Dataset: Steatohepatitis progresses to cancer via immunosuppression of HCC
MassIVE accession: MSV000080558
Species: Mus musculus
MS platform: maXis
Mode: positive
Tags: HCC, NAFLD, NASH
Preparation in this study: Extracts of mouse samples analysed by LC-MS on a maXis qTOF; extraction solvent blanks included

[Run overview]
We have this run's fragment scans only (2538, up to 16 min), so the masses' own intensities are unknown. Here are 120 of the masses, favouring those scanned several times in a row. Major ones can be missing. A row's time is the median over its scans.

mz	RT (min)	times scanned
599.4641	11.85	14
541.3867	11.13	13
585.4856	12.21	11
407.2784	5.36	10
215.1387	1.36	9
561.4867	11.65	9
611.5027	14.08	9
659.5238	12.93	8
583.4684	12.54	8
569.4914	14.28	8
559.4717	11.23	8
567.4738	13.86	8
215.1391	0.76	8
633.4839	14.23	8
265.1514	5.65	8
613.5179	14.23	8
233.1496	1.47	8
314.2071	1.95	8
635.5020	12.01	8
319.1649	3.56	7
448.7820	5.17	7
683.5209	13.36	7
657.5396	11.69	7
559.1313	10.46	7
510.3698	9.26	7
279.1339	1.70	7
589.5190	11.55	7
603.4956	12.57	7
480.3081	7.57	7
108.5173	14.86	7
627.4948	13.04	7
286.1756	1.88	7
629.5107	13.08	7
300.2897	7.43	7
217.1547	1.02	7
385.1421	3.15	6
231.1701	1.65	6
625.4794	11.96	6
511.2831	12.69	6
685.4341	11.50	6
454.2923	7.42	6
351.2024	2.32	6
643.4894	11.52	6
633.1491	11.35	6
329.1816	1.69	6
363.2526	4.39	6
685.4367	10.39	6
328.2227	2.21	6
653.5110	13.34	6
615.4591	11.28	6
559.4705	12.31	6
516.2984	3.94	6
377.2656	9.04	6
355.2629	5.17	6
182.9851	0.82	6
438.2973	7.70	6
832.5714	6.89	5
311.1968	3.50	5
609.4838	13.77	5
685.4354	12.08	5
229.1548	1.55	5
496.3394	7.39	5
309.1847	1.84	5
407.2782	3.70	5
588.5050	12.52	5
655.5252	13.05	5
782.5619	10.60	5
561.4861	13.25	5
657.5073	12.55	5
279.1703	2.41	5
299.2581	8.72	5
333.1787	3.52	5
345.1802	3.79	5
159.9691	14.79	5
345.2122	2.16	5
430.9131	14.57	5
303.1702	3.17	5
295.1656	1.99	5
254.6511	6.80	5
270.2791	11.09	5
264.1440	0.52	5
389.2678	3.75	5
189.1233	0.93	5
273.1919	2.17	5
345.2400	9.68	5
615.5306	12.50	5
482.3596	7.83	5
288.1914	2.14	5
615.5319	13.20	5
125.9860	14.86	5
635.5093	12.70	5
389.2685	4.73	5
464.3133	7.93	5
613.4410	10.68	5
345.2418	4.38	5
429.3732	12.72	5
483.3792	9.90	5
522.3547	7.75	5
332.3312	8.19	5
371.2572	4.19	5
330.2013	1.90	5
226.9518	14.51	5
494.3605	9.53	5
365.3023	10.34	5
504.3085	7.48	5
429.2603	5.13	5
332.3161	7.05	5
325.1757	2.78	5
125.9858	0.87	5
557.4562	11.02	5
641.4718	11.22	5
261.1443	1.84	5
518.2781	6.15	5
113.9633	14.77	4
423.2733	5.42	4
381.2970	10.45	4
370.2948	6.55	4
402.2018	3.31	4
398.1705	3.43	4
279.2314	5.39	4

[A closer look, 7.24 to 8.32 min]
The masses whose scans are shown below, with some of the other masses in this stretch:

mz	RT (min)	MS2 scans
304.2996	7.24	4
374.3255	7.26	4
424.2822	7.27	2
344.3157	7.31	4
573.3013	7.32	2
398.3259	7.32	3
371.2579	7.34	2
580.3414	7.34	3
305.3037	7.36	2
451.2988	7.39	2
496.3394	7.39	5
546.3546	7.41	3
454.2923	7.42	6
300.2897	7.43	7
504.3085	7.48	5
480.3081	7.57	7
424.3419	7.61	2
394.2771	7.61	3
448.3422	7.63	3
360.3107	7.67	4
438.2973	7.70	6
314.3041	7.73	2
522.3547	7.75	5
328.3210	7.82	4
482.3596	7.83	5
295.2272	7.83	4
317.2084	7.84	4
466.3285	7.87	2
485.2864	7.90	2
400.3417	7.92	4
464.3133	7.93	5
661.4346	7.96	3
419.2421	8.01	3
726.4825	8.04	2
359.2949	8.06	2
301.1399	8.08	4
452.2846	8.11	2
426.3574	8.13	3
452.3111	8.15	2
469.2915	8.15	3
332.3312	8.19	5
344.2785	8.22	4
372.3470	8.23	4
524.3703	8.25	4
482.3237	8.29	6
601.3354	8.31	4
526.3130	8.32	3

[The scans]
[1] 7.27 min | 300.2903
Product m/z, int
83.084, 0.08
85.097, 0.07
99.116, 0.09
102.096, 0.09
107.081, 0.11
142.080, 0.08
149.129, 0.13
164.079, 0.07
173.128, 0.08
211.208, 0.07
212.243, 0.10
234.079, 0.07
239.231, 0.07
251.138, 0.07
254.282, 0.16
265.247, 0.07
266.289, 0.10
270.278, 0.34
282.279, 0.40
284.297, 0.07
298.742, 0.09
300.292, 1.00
Neutral losses: H2O to 282.279. Fragments with one fitting formula: 99.116 C7H15+. No formula scored well. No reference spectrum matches.

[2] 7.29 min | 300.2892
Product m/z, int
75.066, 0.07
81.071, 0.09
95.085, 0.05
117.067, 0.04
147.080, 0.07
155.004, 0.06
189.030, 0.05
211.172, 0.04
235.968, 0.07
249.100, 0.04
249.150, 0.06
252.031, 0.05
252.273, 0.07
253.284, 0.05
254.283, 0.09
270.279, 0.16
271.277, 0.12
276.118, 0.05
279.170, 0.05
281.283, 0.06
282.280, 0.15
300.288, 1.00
Composition C18H38NO2+; not identified further.

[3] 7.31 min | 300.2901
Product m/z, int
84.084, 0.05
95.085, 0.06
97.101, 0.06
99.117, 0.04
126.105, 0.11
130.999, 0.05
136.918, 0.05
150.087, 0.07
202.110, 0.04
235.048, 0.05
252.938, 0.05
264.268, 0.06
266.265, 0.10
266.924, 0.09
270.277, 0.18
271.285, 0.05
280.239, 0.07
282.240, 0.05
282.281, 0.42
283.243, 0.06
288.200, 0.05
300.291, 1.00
Neutral losses: 2 H2O to 264.268. Fragments with one fitting formula: 97.101 C7H13+, 95.085 C7H11+. No formula scored well. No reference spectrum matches.

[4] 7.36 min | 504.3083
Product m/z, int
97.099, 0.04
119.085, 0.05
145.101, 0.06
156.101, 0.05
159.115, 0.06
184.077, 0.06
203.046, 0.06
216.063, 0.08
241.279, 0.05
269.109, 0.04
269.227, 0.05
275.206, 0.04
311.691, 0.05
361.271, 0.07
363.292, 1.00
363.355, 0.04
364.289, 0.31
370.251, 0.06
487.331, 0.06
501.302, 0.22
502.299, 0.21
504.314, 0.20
Composition C25H47NO7P+; not identified further.

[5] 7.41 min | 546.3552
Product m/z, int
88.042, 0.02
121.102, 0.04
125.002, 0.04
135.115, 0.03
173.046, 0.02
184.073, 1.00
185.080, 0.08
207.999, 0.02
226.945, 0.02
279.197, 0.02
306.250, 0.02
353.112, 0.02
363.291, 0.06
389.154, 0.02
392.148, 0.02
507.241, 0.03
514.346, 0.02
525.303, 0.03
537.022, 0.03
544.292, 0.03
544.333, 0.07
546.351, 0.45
C28H53NO7P+; most likely C28H52NO7P as [M+H]+. No structure assigned. (p = 0.94). Likely class: Glycerophospholipids.
Peak formulas, by exact mass: 184.073 C5H15NO4P+; 185.080 C9H13O4+; 546.351 C28H53NO7P+ (precursor)

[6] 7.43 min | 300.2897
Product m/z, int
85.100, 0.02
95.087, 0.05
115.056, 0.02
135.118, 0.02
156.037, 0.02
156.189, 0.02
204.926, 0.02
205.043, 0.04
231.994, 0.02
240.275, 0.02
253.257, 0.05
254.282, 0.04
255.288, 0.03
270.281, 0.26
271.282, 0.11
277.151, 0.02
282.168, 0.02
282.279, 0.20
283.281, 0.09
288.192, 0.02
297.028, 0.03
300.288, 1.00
C18H38NO2+; most likely C18H37NO2 as [M+H]+. No structure assigned.

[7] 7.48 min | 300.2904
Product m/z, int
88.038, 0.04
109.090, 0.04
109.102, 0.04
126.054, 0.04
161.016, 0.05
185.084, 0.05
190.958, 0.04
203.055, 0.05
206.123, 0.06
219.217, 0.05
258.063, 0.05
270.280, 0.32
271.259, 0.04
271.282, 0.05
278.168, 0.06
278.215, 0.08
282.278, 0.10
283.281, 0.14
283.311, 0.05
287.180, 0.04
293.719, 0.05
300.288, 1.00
Composition C18H38NO2+; not identified further. This scan alone may not settle the call.

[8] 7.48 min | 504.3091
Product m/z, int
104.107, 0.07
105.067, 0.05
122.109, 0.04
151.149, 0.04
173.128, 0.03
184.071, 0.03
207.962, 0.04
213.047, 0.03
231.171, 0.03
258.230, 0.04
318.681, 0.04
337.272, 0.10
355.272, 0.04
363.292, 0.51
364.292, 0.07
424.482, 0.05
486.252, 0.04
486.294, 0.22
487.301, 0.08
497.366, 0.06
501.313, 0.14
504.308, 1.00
Composition C25H47NO7P+; not identified further. This scan alone may not settle the call.

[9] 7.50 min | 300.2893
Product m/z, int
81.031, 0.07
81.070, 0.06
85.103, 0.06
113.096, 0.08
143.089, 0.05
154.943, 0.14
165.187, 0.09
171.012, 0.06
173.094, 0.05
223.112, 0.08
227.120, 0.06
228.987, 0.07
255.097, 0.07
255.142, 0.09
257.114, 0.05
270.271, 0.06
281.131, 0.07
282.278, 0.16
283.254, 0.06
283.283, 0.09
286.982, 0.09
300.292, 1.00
Neutral losses: H2O to 282.278. Fragments with one fitting formula: 113.096 C7H13O+. No formula scored well. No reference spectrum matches.

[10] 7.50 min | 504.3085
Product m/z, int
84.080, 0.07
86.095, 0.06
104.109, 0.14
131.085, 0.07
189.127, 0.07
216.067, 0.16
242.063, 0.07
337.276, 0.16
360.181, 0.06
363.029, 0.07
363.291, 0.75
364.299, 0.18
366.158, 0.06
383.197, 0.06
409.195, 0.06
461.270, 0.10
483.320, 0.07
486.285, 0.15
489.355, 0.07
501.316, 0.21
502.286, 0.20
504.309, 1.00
Ion formula probably C25H47NO7P+.

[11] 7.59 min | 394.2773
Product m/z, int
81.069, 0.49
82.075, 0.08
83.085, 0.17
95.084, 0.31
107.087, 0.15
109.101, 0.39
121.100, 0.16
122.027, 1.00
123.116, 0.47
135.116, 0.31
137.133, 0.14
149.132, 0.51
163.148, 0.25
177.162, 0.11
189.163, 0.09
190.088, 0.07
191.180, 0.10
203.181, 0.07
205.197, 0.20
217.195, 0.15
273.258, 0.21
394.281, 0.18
[M+H]+ of C23H39NO2S; best candidate, uncertain: S-geranylgeranyl-cysteine, CC(C)=CCCC(C)=CCCC(C)=CCCC(C)=CCSCC(N)C(=O)O. (p = 0.55). Likely class: Prenol lipids.
Possible structures for C23H39NO2S [M+H]+ (probability): S-geranylgeranyl-cysteine, CC(C)=CCCC(C)=CCCC(C)=CCCC(C)=CCSCC(N)C(=O)O (0.55); CC(C)=CCCC(C)=CCC(C=C(C)CCC=C(C)C)SCC(N)C(=O)O (0.06); CC(C)=CCCC(C)=CCCC(C)=CCCC(C)=CCNC(CS)C(=O)O (0.05); CC(C)=CCCC(C)=CCCC(C)=CCCC(C)=CCOC(=O)C(N)CS (0.03); not listed (0.31)
Peak formulas, by exact mass: 81.069 C6H9+; 83.085 C6H11+; 95.084 C7H11+; 109.101 C8H13+; 122.027 C3H8NO2S+; 123.116 C9H15+; 135.116 C10H15+; 149.132 C11H17+; 163.148 C12H19+; 189.163 C14H21+; 203.181 C12H27S+; 217.195 C16H25+

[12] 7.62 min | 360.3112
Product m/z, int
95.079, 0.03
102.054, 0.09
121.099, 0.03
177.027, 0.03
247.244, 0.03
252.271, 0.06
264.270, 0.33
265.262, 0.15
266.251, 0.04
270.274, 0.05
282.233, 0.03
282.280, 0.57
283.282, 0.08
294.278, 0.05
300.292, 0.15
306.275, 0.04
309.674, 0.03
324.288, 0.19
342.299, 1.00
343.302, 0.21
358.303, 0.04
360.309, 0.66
Composition C20H42NO4+; not identified further. This scan alone may not settle the call.

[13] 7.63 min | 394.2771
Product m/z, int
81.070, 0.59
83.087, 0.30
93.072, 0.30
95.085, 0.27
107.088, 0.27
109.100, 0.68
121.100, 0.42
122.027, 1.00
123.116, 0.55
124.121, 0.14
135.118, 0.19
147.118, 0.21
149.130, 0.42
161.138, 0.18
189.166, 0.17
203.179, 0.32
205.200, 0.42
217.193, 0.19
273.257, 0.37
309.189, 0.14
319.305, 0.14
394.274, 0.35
Composition C23H40NO2S+; not identified further. This scan alone may not settle the call.

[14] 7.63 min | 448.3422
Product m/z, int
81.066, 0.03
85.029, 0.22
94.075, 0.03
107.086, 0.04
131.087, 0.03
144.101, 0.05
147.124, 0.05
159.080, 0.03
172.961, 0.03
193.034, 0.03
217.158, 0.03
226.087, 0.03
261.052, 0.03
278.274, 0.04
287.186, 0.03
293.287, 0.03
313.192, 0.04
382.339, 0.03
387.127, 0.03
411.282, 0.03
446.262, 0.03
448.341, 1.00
Ion formula probably C27H46NO4+.

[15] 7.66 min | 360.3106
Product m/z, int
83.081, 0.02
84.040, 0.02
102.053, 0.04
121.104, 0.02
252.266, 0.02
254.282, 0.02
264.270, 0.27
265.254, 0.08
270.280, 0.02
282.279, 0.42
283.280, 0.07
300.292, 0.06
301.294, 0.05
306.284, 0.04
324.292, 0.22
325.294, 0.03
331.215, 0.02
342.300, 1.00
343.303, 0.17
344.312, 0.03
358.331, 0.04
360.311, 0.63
C20H42NO4+; most likely C20H41NO4 as [M+H]+. No structure assigned. This scan alone may not settle the call. (p = 0.76).
Peak formulas, by exact mass: 282.279 C18H36NO+ loss of C2H6O3; 342.300 C20H40NO3+ loss of H2O; 360.311 C20H42NO4+ (precursor)

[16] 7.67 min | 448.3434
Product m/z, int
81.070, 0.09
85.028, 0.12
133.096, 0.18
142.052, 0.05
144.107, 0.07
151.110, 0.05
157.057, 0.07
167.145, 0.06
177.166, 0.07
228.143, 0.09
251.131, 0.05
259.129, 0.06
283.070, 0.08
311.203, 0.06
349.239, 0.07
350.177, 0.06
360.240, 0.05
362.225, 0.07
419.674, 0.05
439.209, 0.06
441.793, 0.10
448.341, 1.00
Ion formula probably C27H46NO4+. This scan alone may not settle the call.

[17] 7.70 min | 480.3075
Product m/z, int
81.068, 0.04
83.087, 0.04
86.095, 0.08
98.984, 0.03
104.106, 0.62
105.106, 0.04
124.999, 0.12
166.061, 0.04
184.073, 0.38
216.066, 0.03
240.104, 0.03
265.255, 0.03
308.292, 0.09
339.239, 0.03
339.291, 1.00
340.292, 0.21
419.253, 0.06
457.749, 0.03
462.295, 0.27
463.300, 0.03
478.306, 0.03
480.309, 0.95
Composition C23H47NO7P+; not identified further. This scan alone may not settle the call.

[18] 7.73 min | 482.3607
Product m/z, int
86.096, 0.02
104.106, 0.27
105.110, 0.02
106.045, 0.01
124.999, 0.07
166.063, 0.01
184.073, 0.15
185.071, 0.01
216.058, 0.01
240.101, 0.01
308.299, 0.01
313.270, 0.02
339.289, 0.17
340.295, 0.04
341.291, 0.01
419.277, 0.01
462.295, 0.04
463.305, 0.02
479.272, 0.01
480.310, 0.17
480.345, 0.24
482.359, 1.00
Likely the lipid LPC O-16:0 (C24H52NO6P, [M+H]+). (p = 0.76).
Peak formulas, by exact mass: 86.096 C5H12N+; 104.106 C5H14NO+; 124.999 C2H6O4P+; 184.073 C5H15NO4P+; 339.289 C21H39O3+; 482.359 C24H53NO6P+ (precursor)

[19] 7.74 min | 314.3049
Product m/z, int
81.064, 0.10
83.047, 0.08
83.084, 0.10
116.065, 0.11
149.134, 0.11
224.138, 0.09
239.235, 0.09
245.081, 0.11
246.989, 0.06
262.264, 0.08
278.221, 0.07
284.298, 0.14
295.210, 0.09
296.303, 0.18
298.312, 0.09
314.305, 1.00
Composition C19H40NO2+; not identified further. This scan alone may not settle the call.

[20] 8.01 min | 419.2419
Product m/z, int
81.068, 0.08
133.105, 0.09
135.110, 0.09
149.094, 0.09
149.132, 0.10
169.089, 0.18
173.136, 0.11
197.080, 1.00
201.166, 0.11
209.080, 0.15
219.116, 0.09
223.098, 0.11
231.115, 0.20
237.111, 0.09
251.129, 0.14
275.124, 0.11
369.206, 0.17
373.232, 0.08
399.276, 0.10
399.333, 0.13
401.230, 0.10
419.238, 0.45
Composition C24H35O6+; not identified further. (p = 0.98).
Possible structures for C24H34O6 [M+H]+ (probability): Mexrenoic acid, COC(=O)C1CC2=CC(=O)CCC2(C)C2CCC3(C)C(CCC3(O)CCC(=O)O)C12 (0.24); COC(=O)CCC1(C)CCc2c3c(c(C)c(C)c2O1)OC(C)(CCC(=O)OC)CC3 (0.04); not listed (0.72)
Peak formulas, by exact mass: 149.132 C11H17+; 197.080 C10H13O4+; 209.080 C11H13O4+; 219.116 C17H15+; 237.111 C13H17O4+; 369.206 C23H29O4+; 419.238 C24H35O6+ (precursor)

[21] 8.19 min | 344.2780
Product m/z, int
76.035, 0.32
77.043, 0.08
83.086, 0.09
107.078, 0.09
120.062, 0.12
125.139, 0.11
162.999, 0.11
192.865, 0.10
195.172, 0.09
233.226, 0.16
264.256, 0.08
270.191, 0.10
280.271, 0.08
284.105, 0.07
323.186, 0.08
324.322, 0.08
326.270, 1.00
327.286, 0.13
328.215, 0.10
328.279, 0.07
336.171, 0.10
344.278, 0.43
Composition C19H38NO4+; not identified further. This scan alone may not settle the call.

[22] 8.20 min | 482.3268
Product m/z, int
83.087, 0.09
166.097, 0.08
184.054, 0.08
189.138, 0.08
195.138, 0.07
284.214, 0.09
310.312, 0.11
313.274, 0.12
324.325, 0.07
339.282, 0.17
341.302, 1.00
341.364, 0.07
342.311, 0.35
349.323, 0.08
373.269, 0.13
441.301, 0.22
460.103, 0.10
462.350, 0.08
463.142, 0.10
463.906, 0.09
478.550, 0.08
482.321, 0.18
Fragments with one fitting formula: 166.097 C8H12N3O+. No formula scored well. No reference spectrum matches.

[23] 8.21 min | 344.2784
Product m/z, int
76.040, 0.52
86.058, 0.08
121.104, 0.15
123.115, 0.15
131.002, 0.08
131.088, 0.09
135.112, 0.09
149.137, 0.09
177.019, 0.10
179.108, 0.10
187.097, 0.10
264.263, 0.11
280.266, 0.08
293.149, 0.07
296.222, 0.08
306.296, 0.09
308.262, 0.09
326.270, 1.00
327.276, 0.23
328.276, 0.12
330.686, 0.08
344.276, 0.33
Ion formula probably C19H38NO4+.

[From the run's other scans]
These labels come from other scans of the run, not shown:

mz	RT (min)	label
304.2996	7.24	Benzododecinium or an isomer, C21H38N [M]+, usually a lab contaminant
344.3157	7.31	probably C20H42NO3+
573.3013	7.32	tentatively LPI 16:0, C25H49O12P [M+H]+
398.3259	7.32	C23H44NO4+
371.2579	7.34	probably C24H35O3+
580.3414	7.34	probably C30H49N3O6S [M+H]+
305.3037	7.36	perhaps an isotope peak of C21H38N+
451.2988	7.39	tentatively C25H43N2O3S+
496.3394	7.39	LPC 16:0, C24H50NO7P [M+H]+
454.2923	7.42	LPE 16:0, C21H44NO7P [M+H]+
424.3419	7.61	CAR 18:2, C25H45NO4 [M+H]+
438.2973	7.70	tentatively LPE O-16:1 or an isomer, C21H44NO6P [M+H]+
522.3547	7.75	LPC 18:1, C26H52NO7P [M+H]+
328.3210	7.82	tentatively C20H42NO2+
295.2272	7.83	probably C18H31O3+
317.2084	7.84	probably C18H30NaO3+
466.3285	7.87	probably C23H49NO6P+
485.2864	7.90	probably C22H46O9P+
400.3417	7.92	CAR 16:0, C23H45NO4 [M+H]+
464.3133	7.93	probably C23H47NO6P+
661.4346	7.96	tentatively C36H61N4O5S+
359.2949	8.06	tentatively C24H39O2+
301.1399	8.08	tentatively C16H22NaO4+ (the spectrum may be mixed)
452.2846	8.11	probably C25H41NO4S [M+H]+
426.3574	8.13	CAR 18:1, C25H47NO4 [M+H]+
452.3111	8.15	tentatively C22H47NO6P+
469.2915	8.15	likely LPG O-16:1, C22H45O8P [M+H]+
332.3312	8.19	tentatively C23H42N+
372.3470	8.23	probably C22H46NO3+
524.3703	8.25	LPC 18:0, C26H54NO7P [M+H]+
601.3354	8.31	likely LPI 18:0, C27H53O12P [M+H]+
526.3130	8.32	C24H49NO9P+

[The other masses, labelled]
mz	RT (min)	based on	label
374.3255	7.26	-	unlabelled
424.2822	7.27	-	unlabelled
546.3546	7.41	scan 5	probably C28H52NO7P [M+H]+
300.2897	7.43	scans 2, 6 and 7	probably C18H37NO2 [M+H]+
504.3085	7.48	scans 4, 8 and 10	probably C25H47NO7P+
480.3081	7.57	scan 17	probably C23H47NO7P+
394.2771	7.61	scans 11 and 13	tentatively S-geranylgeranyl-cysteine, C23H39NO2S [M+H]+
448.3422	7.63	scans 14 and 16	tentatively C27H46NO4+
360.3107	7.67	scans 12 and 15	probably C20H41NO4 [M+H]+
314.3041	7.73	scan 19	probably C19H40NO2+
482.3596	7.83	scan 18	likely LPC O-16:0, C24H52NO6P [M+H]+
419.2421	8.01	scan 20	C24H35O6+
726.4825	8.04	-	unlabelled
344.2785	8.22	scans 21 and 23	probably C19H38NO4+
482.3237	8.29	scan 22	unlabelled